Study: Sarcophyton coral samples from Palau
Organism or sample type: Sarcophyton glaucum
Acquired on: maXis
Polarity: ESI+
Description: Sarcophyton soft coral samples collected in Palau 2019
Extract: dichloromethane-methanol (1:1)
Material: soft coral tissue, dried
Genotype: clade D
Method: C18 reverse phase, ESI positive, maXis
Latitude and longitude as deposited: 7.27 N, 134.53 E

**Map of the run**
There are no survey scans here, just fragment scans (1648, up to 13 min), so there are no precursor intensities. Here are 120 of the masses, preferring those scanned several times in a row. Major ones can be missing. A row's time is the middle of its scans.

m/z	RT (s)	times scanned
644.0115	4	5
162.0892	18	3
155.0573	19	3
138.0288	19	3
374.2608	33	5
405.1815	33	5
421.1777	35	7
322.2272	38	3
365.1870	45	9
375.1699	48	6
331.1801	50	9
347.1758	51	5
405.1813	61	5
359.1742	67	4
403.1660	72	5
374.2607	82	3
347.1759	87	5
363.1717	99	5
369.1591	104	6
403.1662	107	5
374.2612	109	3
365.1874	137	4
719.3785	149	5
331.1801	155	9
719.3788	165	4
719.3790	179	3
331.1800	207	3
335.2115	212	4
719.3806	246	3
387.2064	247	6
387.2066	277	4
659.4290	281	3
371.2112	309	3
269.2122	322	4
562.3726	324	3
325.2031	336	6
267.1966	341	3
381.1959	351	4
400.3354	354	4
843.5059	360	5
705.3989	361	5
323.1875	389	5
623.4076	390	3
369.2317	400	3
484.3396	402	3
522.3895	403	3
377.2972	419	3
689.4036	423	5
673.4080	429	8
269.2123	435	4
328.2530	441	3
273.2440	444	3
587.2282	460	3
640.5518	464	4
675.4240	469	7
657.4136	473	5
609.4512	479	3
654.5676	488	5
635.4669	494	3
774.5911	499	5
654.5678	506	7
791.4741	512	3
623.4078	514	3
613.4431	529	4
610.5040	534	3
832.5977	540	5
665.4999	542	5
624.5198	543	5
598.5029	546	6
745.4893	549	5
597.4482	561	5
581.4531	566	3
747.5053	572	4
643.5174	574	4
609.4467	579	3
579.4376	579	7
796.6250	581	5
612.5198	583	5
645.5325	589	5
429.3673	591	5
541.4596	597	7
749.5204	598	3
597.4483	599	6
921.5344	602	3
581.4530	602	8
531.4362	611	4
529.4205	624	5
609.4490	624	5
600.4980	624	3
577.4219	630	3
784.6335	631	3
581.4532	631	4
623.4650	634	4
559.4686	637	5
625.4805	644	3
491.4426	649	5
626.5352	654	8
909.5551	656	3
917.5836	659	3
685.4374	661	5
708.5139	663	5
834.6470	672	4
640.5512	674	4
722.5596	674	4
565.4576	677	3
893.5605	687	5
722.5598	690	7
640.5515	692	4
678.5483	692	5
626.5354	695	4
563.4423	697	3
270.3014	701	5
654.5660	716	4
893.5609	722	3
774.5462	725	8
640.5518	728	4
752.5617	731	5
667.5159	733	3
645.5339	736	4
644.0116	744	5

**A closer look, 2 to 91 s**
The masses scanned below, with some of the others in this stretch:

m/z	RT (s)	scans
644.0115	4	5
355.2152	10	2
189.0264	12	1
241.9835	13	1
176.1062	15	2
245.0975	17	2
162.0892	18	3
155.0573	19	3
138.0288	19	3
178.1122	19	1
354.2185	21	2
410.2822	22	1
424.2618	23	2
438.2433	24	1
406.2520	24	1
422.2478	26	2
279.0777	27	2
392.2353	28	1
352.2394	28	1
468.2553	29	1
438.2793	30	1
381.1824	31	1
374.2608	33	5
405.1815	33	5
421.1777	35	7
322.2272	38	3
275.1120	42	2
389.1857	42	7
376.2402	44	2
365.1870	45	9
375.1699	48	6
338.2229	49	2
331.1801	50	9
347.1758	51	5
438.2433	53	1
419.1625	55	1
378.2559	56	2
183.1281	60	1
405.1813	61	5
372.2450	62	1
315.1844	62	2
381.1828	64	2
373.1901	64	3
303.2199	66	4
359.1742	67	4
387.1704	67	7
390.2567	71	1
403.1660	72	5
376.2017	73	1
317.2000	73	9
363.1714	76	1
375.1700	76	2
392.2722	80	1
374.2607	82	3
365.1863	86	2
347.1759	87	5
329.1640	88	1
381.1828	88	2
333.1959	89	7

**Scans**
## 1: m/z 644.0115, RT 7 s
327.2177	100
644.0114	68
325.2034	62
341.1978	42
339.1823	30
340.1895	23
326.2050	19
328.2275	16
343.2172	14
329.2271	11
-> Likely inorganic or metal-containing ion. This scan alone may not settle the call.

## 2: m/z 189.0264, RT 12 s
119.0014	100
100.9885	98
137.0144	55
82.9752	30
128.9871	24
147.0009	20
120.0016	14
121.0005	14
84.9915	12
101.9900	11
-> Likely inorganic or metal-containing ion. This scan alone may not settle the call.

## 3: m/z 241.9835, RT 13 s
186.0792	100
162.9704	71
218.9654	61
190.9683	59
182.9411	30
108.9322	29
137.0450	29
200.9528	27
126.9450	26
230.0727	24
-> Likely inorganic or metal-containing ion.

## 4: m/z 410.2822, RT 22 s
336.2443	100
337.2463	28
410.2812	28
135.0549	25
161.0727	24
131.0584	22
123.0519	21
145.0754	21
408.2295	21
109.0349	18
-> No confident formula. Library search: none.

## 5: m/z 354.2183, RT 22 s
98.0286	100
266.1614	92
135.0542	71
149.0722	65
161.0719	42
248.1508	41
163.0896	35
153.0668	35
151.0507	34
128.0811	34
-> No confident formula. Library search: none.

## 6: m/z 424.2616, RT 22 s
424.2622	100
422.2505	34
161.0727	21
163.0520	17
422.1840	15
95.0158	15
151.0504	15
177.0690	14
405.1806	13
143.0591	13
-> No confident formula. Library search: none.

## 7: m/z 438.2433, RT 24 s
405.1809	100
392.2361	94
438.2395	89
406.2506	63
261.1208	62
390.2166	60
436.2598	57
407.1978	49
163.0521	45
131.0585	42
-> Losses from the precursor: CH2O2 to 392.2361. No confident formula. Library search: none.

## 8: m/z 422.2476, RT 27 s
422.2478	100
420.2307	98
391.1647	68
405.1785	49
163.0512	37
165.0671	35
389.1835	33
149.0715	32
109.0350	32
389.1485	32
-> No confident formula. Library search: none.

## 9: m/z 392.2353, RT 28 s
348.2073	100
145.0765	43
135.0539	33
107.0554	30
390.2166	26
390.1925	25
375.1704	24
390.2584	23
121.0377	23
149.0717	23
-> No confident formula. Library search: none.

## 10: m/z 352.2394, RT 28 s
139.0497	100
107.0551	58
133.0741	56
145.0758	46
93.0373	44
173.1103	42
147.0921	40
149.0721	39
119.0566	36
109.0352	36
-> Low-mass fragments fit 139.0497 C6H7N2O2+. No confident formula. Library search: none.

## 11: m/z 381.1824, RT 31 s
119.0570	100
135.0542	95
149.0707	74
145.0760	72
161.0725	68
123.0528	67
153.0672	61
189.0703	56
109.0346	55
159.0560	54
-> Ion formula C22H25N2O4+; adduct and structure open. This scan alone may not settle the call.

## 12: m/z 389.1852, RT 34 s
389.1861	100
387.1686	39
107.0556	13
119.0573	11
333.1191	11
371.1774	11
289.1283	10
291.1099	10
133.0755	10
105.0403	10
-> Tentative composition C24H25N2O3+. May be an in-source fragment.

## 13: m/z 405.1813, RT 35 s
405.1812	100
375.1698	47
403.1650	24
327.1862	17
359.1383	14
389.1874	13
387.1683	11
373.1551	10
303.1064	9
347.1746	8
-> Tentative composition C24H25N2O4+.

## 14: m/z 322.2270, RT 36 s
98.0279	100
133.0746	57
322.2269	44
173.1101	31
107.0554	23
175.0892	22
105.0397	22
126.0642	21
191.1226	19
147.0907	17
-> No confident formula. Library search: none.

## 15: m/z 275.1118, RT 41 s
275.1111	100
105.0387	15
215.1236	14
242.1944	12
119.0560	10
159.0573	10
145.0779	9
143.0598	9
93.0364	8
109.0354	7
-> No confident formula. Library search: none.

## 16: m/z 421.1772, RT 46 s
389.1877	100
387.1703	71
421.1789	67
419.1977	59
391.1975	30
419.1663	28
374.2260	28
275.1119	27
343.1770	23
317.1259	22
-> Tentative composition C24H25N2O5+. This scan alone may not settle the call.

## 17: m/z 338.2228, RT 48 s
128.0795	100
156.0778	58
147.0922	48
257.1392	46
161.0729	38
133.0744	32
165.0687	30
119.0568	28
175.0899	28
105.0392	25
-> No confident formula. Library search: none.

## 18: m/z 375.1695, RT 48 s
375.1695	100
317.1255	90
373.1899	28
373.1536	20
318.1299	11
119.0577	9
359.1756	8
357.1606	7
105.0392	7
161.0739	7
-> Tentative composition C23H23N2O3+. May be an in-source fragment.

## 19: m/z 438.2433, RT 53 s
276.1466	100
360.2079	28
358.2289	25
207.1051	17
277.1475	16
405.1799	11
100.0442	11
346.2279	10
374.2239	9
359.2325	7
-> Ranked ion formulas (unconfirmed): C22H36N3O4S+, score 0.33. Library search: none.

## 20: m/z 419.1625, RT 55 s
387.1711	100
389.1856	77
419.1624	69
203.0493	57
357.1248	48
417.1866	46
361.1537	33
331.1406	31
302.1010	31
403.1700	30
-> No confident formula. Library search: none.

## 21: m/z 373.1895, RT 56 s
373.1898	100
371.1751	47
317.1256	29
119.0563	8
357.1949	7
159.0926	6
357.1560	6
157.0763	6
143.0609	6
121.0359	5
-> Losses from the precursor: C4H8 to 317.1256. No confident formula. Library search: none.

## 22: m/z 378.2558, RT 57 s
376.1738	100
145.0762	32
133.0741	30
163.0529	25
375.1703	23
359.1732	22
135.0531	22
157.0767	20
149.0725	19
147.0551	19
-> No confident formula. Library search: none.

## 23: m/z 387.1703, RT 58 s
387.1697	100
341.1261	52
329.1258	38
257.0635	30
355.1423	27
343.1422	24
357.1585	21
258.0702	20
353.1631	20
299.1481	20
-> Tentative composition C24H23N2O3+. This scan alone may not settle the call.

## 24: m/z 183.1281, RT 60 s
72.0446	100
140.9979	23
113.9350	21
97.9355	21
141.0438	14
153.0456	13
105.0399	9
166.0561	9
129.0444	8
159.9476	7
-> No confident formula. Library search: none.

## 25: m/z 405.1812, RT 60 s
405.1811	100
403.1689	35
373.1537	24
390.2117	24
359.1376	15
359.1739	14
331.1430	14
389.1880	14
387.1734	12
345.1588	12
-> Tentative composition C24H25N2O4+. This scan alone may not settle the call.

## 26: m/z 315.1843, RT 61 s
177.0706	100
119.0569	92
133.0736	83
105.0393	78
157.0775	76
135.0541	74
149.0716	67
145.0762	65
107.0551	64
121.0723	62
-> No confident formula. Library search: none.

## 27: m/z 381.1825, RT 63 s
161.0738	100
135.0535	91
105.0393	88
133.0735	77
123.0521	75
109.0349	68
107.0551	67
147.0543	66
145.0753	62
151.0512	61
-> Tentative composition C22H25N2O4+. This scan alone may not settle the call.

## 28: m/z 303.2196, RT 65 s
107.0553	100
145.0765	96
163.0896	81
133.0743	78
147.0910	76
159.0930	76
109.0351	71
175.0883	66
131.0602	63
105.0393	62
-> No confident formula. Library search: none.

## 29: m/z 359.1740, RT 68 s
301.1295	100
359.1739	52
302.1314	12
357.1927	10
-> Likely metal adduct ion.

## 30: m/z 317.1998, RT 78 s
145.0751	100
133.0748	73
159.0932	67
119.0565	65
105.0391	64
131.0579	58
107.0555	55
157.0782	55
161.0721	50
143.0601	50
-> No confident formula. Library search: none.

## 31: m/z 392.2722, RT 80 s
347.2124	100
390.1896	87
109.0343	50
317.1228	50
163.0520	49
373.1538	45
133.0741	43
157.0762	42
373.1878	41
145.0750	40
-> No confident formula. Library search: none.

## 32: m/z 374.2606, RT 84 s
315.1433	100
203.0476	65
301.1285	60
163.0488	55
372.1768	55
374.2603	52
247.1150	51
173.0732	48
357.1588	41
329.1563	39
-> No confident formula. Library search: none.

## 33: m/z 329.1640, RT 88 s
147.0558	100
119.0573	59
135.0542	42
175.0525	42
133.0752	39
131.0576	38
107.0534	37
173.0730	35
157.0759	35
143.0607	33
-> No confident formula. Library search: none.

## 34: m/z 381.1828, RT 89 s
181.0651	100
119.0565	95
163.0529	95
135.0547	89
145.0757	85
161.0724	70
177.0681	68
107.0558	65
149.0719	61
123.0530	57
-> No confident formula. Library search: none.

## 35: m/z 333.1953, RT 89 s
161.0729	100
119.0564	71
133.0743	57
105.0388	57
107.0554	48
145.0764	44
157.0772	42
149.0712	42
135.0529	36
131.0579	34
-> No confident formula. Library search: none.

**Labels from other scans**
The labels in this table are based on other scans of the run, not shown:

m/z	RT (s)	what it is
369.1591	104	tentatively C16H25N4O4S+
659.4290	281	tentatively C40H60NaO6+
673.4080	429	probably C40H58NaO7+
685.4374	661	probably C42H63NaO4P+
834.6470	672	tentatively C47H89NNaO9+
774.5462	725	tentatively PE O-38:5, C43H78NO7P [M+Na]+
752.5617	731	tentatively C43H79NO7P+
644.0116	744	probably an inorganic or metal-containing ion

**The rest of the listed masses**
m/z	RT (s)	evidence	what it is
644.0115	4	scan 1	probably an inorganic or metal-containing ion
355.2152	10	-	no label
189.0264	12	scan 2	probably an inorganic or metal-containing ion
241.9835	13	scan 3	probably an inorganic or metal-containing ion
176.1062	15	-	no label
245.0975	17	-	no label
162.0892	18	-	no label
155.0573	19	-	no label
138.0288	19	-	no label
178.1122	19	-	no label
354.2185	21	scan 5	no label
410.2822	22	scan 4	no label
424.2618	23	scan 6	no label
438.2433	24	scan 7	no label
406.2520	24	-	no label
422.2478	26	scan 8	no label
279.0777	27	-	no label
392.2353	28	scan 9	no label
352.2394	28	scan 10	no label
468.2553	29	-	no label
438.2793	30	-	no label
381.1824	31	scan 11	probably C22H25N2O4+
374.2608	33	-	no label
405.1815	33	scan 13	tentatively C24H25N2O4+
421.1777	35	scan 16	tentatively C24H25N2O5+
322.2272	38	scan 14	no label
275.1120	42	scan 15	no label
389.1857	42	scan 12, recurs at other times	tentatively C24H25N2O3+ (perhaps background, or a peak's tail)
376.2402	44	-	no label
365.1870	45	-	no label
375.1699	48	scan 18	tentatively C23H23N2O3+
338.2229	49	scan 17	no label
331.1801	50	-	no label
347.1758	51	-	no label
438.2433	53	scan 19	no label
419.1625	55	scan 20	no label
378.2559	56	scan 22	no label
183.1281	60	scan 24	no label
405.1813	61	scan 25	tentatively C24H25N2O4+
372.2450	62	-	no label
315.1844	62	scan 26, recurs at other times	no label (perhaps background, or a peak's tail)
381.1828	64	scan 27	tentatively C22H25N2O4+
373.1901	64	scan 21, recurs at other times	no label (perhaps background, or a peak's tail)
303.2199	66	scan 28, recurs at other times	no label (perhaps background, or a peak's tail)
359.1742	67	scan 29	probably a metal adduct ion
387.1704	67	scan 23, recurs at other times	tentatively C24H23N2O3+ (perhaps background, or a peak's tail)
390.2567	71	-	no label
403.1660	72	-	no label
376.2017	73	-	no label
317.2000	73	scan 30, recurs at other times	no label (perhaps background, or a peak's tail)
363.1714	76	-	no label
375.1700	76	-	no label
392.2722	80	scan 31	no label
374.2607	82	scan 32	no label
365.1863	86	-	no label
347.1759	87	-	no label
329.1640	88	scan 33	no label
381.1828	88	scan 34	no label
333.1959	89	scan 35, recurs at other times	no label (perhaps background, or a peak's tail)
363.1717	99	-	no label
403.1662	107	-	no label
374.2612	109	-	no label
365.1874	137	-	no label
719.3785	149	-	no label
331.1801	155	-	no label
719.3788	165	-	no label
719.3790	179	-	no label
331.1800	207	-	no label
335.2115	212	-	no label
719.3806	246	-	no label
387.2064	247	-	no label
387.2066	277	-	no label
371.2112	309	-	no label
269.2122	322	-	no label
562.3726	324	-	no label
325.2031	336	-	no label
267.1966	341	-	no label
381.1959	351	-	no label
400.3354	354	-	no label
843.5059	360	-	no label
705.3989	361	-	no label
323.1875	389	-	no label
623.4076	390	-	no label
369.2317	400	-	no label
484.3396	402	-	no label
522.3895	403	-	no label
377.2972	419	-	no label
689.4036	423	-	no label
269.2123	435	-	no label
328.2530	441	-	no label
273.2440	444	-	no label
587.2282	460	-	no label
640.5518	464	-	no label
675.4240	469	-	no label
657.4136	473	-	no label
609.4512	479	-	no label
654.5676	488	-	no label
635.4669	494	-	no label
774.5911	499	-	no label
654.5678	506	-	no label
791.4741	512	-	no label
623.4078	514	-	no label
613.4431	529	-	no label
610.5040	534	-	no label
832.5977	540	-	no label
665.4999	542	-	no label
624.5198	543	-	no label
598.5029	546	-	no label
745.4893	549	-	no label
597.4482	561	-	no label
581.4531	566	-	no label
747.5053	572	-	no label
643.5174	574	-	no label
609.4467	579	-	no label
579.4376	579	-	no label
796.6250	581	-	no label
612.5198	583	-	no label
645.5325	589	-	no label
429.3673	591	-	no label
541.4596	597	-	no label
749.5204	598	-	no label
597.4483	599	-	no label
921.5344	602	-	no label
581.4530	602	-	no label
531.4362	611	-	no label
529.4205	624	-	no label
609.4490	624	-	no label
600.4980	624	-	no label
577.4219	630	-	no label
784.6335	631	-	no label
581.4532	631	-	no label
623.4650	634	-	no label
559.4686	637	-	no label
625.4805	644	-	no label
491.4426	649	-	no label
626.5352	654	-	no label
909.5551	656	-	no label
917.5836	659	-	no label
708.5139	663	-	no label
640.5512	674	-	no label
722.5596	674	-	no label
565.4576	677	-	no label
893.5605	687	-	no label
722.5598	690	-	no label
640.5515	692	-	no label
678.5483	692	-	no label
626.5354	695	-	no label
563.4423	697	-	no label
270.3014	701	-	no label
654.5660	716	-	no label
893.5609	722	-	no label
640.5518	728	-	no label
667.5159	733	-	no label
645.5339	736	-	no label